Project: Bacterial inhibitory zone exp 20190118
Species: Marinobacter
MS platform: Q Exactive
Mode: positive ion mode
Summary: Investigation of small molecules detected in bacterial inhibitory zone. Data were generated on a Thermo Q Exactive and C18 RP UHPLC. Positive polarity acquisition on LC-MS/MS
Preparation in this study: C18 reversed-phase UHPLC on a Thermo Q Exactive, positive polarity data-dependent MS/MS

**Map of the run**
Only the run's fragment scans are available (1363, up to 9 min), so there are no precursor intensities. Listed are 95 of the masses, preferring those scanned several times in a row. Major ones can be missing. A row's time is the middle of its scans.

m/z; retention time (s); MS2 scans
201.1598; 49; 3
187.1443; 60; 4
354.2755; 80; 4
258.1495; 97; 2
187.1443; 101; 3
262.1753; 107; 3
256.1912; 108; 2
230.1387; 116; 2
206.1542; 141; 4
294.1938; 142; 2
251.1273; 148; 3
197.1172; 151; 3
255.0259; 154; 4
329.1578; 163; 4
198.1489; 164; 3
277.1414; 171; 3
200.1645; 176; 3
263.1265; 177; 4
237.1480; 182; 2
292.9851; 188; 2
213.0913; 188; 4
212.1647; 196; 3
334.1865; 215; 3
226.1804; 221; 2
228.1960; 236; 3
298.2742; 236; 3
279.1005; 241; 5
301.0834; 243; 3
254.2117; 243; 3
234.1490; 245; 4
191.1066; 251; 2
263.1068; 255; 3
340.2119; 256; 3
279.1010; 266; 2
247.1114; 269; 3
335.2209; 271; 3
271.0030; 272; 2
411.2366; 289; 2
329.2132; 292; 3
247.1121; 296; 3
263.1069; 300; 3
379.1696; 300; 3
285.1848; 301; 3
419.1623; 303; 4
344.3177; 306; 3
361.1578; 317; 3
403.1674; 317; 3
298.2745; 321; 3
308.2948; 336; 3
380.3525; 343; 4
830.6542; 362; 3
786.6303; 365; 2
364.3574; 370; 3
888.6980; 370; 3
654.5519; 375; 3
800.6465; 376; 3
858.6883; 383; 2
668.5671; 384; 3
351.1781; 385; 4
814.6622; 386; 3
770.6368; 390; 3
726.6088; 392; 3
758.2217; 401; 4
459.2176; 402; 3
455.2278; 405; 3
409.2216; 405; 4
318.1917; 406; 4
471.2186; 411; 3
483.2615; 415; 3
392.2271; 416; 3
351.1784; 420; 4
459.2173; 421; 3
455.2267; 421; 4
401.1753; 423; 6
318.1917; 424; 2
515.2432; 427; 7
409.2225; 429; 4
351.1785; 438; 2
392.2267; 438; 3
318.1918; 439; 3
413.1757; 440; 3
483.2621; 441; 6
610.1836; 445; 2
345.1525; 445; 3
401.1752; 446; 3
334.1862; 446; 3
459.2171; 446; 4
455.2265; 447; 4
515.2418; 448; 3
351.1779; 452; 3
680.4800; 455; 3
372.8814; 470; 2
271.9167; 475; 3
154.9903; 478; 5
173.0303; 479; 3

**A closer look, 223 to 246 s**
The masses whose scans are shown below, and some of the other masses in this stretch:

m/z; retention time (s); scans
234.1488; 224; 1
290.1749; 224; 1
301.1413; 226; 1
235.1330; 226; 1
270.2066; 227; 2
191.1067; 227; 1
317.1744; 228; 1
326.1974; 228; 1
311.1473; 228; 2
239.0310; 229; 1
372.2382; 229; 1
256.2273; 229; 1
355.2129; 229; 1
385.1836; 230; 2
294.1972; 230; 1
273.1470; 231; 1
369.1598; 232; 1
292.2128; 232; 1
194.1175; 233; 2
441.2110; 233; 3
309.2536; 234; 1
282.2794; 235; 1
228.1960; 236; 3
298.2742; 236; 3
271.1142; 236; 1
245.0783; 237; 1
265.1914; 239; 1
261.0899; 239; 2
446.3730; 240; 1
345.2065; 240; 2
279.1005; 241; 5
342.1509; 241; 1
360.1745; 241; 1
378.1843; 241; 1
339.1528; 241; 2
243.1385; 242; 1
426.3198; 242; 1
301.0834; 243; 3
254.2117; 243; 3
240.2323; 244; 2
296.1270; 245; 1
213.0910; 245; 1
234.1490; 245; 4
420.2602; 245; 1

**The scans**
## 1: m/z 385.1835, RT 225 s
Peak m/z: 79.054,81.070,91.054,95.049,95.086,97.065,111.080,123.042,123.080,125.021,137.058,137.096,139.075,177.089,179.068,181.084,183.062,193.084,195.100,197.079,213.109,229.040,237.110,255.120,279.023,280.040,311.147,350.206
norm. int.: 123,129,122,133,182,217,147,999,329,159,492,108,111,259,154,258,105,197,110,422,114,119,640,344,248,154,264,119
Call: Tentative composition C17H30NaO8+. Confidence 0.65.
Peak formulas, by exact mass:
311.147: C14H24NaO6+ (loss of C3H6O2)
255.120: C11H20NaO5+
237.110: C11H18NaO4+
213.109: C9H18NaO4+
197.079: C8H14NaO4+
195.100: C9H16NaO3+
193.084: C9H14NaO3+
183.062: C7H12NaO4+
181.084: C8H14NaO3+
179.068: C8H12NaO3+
177.089: C9H14NaO2+
139.075: C8H11O2+
137.096: C9H13O+
137.058: C6H10NaO2+
125.021: C4H6NaO3+
123.080: C8H11O+
123.042: C5H8NaO2+
111.080: C7H11O+
97.065: C6H9O+
95.086: C7H11+
95.049: C6H7O+
91.054: C7H7+
81.070: C6H9+
79.054: C6H7+

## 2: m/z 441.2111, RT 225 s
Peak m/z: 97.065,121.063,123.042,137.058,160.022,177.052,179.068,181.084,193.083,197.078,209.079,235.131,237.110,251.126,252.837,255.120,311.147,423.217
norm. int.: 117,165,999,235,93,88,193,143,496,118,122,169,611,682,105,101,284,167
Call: Ion C20H34NaO9+, likely [M+Na]+ of C20H34O9; structure open. Confidence 0.83.
Peak formulas, by exact mass:
311.147: C14H24NaO6+
255.120: C11H20NaO5+
251.126: C12H20NaO4+
237.110: C11H18NaO4+
235.131: C12H20NaO3+
209.079: C9H14NaO4+
197.078: C8H14NaO4+
193.083: C9H14NaO3+
181.084: C8H14NaO3+
179.068: C8H12NaO3+
177.052: C8H10NaO3+
137.058: C6H10NaO2+
123.042: C5H8NaO2+
121.063: C6H10NaO+
97.065: C6H9O+

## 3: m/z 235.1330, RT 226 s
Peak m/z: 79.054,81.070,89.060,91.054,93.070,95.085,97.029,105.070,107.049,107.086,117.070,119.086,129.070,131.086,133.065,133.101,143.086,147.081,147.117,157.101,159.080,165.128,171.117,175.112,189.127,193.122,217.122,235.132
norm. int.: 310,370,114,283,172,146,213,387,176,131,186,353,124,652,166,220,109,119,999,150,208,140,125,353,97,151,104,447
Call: The ion is C14H19O3+. Confidence 1.00.
Peak formulas, by exact mass:
235.132: C14H19O3+ (precursor)
217.122: C14H17O2+ (loss of H2O)
193.122: C12H17O2+ (loss of C2H2O)
189.127: C13H17O+ (loss of CH2O2)
175.112: C12H15O+ (loss of C2H4O2)
171.117: C13H15+ (loss of CH2O2 + H2O)
165.128: C11H17O+ (loss of C3H2O2)
159.080: C11H11O+ (loss of C3H8O2)
157.101: C12H13+ (loss of C2H6O3)
147.117: C11H15+ (loss of C3H4O3)
147.081: C10H11O+ (loss of C4H8O2)
143.086: C11H11+ (loss of C3H8O3)
133.101: C10H13+
133.065: C9H9O+
131.086: C10H11+
129.070: C10H9+
119.086: C9H11+
117.070: C9H9+
107.086: C8H11+
107.049: C7H7O+
105.070: C8H9+
97.029: C5H5O2+
95.085: C7H11+
93.070: C7H9+
91.054: C7H7+
81.070: C6H9+
79.054: C6H7+

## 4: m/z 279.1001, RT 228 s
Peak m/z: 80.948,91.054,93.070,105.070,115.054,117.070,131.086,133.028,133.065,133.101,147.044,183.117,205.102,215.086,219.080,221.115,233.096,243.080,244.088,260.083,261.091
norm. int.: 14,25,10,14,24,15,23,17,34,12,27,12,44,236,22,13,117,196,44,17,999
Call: Ion C18H15O3+, likely [M+H]+ of C18H14O3; structure open. Confidence 0.89.
Peak formulas, by exact mass:
261.091: C18H13O2+ (loss of H2O)
243.080: C18H11O+ (loss of 2 H2O)
233.096: C17H13O+ (loss of CH2O2)
215.086: C17H11+ (loss of CH2O2 + H2O)
205.102: C16H13+ (loss of C2H2O3)

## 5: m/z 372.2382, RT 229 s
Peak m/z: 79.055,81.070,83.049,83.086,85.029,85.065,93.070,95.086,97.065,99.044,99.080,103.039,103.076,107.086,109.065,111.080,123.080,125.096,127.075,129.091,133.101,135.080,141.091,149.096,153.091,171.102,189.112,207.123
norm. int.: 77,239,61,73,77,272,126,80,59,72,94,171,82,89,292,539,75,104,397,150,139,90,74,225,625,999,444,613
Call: Tentative composition C19H34NO6+. Confidence 0.81.
Peak formulas, by exact mass:
207.123: C9H19O5+
189.112: C9H17O4+
171.102: C9H15O3+
153.091: C9H13O2+
149.096: C10H13O+
141.091: C8H13O2+
135.080: C9H11O+
133.101: C10H13+
129.091: C7H13O2+
127.075: C7H11O2+
125.096: C8H13O+
123.080: C8H11O+
111.080: C7H11O+
109.065: C7H9O+
107.086: C8H11+
103.076: C5H11O2+
103.039: C4H7O3+
99.080: C6H11O+
99.044: C5H7O2+
97.065: C6H9O+
95.086: C7H11+
93.070: C7H9+
85.065: C5H9O+
85.029: C4H5O2+
83.086: C6H11+
83.049: C5H7O+
81.070: C6H9+
79.055: C6H7+

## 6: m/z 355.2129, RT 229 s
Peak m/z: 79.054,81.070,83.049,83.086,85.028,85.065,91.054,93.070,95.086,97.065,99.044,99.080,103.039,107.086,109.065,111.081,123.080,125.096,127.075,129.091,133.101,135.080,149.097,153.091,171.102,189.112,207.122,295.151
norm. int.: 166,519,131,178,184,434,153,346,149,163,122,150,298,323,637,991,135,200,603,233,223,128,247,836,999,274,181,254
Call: Ion C19H31O6+, likely [M+H]+ of C19H30O6; structure open. Confidence 0.94.
Peak formulas, by exact mass:
207.122: C9H19O5+
189.112: C9H17O4+
171.102: C9H15O3+
153.091: C9H13O2+
149.097: C10H13O+
135.080: C9H11O+
133.101: C10H13+
129.091: C7H13O2+
127.075: C7H11O2+
125.096: C8H13O+
123.080: C8H11O+
111.081: C7H11O+
109.065: C7H9O+
107.086: C8H11+
103.039: C4H7O3+
99.080: C6H11O+
99.044: C5H7O2+
97.065: C6H9O+
95.086: C7H11+
93.070: C7H9+
91.054: C7H7+
85.065: C5H9O+
85.028: C4H5O2+
83.086: C6H11+
83.049: C5H7O+
81.070: C6H9+
79.054: C6H7+

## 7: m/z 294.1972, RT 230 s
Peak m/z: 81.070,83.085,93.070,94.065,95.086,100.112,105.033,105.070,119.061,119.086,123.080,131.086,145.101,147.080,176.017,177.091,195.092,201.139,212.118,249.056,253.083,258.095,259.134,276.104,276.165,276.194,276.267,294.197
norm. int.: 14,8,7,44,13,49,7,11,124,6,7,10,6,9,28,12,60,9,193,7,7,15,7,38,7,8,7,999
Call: Ion C19H24N3+, likely [M+H]+ of C19H23N3; structure open. Confidence 0.94. Class: Benzene and substituted derivatives.
Candidates for C19H23N3 [M+H]+, with the chance of each:
0.30 2-cyclohexyl-1,3-diphenylguanidine, c1ccc(NC(=NC2CCCCC2)Nc2ccccc2)cc1
0.70 something else
Peak formulas, by exact mass:
294.197: C19H24N3+ (precursor)
212.118: C13H14N3+ (loss of C6H10)
201.139: C13H17N2+ (loss of C6H7N)
195.092: C13H11N2+ (loss of C6H13N)
131.086: C10H11+
119.061: C7H7N2+
105.070: C8H9+
100.112: C6H14N+
95.086: C7H11+
94.065: C6H8N+
83.085: C6H11+
81.070: C6H9+

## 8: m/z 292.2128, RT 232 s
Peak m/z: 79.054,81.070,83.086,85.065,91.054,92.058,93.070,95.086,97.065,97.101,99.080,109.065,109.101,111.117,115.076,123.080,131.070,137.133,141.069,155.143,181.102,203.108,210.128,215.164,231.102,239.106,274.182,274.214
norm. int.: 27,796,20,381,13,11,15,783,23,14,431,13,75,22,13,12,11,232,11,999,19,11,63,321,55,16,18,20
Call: Ion C14H30NO5+, likely [M+NH4]+ of C14H26O5; structure open. Confidence 0.90.
Peak formulas, by exact mass:
215.164: C12H23O3+ (loss of C2H7NO2)
155.143: C10H19O+
137.133: C10H17+
109.101: C8H13+
99.080: C6H11O+
95.086: C7H11+
85.065: C5H9O+
81.070: C6H9+

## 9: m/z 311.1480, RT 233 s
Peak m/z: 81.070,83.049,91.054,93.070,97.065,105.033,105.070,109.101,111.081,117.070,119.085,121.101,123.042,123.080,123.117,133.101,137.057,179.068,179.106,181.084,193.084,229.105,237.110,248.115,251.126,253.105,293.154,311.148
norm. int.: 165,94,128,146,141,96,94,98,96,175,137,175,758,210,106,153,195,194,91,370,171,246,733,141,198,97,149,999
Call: Ion C14H24NaO6+, likely [M+Na]+ of C14H24O6; structure open. A better scan would help confirm this. Confidence 0.70.
Peak formulas, by exact mass:
311.148: C14H24NaO6+ (precursor)
253.105: C11H18NaO5+ (loss of C3H6O)
251.126: C12H20NaO4+ (loss of C2H4O2)
237.110: C11H18NaO4+ (loss of C3H6O2)
229.105: C9H18NaO5+ (loss of C5H6O)
193.084: C9H14NaO3+
181.084: C8H14NaO3+
179.106: C11H15O2+
179.068: C8H12NaO3+
137.057: C6H10NaO2+
133.101: C10H13+
123.117: C9H15+
123.080: C8H11O+
123.042: C5H8NaO2+
121.101: C9H13+
119.085: C9H11+
117.070: C9H9+
111.081: C7H11O+
109.101: C8H13+
105.070: C8H9+
105.033: C7H5O+
97.065: C6H9O+
93.070: C7H9+
91.054: C7H7+
83.049: C5H7O+
81.070: C6H9+

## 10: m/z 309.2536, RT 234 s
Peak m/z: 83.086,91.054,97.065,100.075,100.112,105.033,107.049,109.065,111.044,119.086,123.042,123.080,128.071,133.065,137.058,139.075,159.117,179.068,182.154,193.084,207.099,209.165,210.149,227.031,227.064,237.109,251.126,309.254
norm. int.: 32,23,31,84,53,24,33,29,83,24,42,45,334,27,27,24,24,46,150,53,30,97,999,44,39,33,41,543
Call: Ion C18H33N2O2+, likely [M+H]+ of C18H32N2O2; structure open. Confidence 0.94.
Candidates for C18H32N2O2 [M+H]+, with the chance of each:
0.48 N,N'-dicyclohexylhexanediamide, O=C(CCCCC(=O)NC1CCCCC1)NC1CCCCC1
0.03 N,N'-bis[(E)-hex-1-enyl]hexanediamide, CCCCC=CNC(=O)CCCCC(=O)NC=CCCCC
0.49 something else
Peak formulas, by exact mass:
309.254: C18H33N2O2+ (precursor)
210.149: C12H20NO2+ (loss of C6H13N)
209.165: C12H21N2O+
182.154: C11H20NO+
128.071: C6H10NO2+
123.080: C8H11O+
111.044: C6H7O2+
100.112: C6H14N+
100.075: C5H10NO+

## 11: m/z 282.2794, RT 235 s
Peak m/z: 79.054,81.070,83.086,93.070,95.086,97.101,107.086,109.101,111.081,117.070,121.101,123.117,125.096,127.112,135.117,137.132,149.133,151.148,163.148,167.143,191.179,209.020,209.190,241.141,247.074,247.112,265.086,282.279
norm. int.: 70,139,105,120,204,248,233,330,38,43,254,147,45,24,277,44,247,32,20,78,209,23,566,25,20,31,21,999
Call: The ion is C18H36NO+. Confidence 0.98.
Peak formulas, by exact mass:
282.279: C18H36NO+ (precursor)
209.190: C14H25O+ (loss of C4H11N)
167.143: C11H19O+
151.148: C11H19+
149.133: C11H17+
137.132: C10H17+
135.117: C10H15+
127.112: C8H15O+
125.096: C8H13O+
123.117: C9H15+
121.101: C9H13+
111.081: C7H11O+
109.101: C8H13+
107.086: C8H11+
97.101: C7H13+
95.086: C7H11+
93.070: C7H9+
83.086: C6H11+
81.070: C6H9+
79.054: C6H7+

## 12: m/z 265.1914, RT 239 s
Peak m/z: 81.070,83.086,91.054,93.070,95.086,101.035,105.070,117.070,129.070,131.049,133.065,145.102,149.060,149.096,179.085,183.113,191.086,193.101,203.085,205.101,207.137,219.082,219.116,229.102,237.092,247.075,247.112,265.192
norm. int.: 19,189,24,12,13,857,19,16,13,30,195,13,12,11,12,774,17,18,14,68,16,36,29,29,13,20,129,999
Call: The ion is C15H25N2O2+. Confidence 0.97.
Peak formulas, by exact mass:
265.192: C15H25N2O2+ (precursor)
183.113: C9H15N2O2+ (loss of C6H10)
133.065: C9H9O+
101.035: C3H5N2O2+
83.086: C6H11+

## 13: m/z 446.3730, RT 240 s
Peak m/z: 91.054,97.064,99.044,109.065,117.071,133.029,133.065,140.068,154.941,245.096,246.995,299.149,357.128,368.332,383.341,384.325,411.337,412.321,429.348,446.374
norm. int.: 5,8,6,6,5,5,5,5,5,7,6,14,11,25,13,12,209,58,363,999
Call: The ion is C27H48N3O2+. Confidence 0.99.
Peak formulas, by exact mass:
446.374: C27H48N3O2+ (precursor)
429.348: C27H45N2O2+ (loss of NH3)
411.337: C27H43N2O+ (loss of H2O + NH3)
368.332: C26H42N+ (loss of CH6N2O2)

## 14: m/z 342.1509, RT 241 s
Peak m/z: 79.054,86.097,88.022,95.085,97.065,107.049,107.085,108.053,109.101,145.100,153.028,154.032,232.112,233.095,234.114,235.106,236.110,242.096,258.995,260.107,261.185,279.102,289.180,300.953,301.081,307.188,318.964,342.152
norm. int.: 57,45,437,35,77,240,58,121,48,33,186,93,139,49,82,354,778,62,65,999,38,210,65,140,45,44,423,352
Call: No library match. No formula scored well. Low-mass fragments fit 107.085 C8H11+, 79.054 C6H7+.

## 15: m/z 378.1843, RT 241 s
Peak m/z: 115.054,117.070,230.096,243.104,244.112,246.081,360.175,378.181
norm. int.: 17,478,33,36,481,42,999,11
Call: Tentative composition C27H24NO+. This ion alone may not settle the call. Confidence 0.54.
Peak formulas, by exact mass:
360.175: C27H22N+ (loss of H2O)
244.112: C18H14N+
117.070: C9H9+

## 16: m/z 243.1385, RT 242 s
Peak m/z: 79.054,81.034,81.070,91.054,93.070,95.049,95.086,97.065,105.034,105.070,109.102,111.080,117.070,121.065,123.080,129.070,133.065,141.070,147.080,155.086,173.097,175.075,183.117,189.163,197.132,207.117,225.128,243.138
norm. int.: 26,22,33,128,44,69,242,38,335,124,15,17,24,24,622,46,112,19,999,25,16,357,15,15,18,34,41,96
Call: The ion is C16H19O2+. Confidence 0.91.
Peak formulas, by exact mass:
243.138: C16H19O2+ (precursor)
225.128: C16H17O+ (loss of H2O)
175.075: C11H11O2+ (loss of C5H8)
147.080: C10H11O+ (loss of C6H8O)
133.065: C9H9O+
129.070: C10H9+
123.080: C8H11O+
105.070: C8H9+
105.034: C7H5O+
95.086: C7H11+
95.049: C6H7O+
93.070: C7H9+
91.054: C7H7+

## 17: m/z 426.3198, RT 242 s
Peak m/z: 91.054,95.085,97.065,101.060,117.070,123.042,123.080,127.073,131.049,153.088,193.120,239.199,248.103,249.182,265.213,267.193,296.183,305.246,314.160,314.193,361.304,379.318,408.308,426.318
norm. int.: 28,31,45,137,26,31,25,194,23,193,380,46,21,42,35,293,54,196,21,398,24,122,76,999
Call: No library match. Formula candidates: C22H45NNaO5+, score 0.16. Low-mass fragments fit 117.070 C9H9+, 95.085 C7H11+, 91.054 C7H7+.

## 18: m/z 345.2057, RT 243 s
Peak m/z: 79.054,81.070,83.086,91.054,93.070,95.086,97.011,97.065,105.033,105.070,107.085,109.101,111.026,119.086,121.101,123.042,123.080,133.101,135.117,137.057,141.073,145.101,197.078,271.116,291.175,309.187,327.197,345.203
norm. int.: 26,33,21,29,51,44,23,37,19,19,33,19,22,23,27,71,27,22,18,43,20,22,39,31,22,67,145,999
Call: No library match. No formula scored well. Neutral losses: 3 H2O to 291.175. Low-mass fragments fit 145.101 C11H13+, 135.117 C10H15+, 133.101 C10H13+, 121.101 C9H13+, 119.086 C9H11+, 109.101 C8H13+, 107.085 C8H11+, 105.070 C8H9+, 95.086 C7H11+, 93.070 C7H9+, 91.054 C7H7+, 83.086 C6H11+, 81.070 C6H9+, 79.054 C6H7+. Often a marker: 91.054 (benzyl or tropylium); isomers are possible.

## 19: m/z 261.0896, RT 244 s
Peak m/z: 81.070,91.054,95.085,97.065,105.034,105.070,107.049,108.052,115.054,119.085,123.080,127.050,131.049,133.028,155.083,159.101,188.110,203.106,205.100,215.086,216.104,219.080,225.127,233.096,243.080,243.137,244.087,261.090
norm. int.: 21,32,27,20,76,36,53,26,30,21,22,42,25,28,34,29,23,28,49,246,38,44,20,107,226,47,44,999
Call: This mass peaks at the same time as that of scan 4, and the two masses fit one molecule, C18H14O3, as [M+H]+ there and [M+H-H2O]+ here. The ion is then C18H13O2+.
Peak formulas, by exact mass:
261.090: C18H13O2+ (precursor)
243.080: C18H11O+ (loss of H2O)
233.096: C17H13O+ (loss of CO)
219.080: C16H11O+ (loss of C2H2O)
215.086: C17H11+ (loss of CH2O2)
205.100: C16H13+ (loss of C2O2)
133.028: C8H5O2+
131.049: C9H7O+
115.054: C9H7+
107.049: C7H7O+
105.034: C7H5O+
91.054: C7H7+

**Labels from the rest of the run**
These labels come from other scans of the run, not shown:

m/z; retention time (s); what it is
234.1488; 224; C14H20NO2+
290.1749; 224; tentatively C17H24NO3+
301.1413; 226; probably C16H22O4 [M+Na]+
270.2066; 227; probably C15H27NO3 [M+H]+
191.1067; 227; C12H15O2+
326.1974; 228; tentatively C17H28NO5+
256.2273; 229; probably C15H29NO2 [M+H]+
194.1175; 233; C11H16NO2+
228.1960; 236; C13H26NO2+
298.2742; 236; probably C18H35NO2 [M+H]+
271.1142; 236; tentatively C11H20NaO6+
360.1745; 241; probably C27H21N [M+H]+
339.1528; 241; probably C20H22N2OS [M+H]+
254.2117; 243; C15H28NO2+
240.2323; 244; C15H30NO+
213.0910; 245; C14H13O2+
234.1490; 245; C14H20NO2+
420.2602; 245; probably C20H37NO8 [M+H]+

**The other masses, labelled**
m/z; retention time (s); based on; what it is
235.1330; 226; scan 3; C14H19O3+
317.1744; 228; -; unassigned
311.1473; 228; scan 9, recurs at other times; probably C14H24O6 [M+Na]+ (perhaps background, or a peak's tail)
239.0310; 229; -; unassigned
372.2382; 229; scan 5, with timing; probably [M+NH4]+ of the molecule that gives 355.2129 (C19H30O6)
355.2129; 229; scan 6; probably C19H30O6 [M+H]+
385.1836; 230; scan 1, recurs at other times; tentatively C17H30NaO8+ (perhaps background, or a peak's tail)
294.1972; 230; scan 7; probably C19H23N3 [M+H]+
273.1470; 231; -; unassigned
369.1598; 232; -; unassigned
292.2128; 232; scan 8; probably C14H26O5 [M+NH4]+
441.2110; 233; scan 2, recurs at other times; probably C20H34O9 [M+Na]+ (perhaps background, or a peak's tail)
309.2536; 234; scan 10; probably C18H32N2O2 [M+H]+
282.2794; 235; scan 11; C18H36NO+
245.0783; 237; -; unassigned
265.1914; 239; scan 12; C15H25N2O2+
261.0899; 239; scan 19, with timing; probably [M+H-H2O]+ of the molecule that gives 279.1005 (C18H14O3)
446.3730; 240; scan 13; C27H48N3O2+
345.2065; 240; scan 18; unassigned
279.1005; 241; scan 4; probably C18H14O3 [M+H]+
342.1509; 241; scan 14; unassigned
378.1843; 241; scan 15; tentatively C27H24NO+
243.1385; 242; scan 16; C16H19O2+
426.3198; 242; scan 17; unassigned
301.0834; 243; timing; probably [M+Na]+ of the molecule that gives 279.1005 (C18H14O3)
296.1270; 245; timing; probably [M+NH4]+ of the molecule that gives 279.1005 (C18H14O3)

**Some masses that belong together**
- At 229 s, 2 masses probably come from one molecule, C19H30O6: 355.2129 [M+H]+ and 372.2382 [M+NH4]+.
- At 241 s, 4 masses probably come from one molecule, C18H14O3: 279.1005 [M+H]+, 301.0834 [M+Na]+, 296.1270 [M+NH4]+ and 261.0899 [M+H-H2O]+.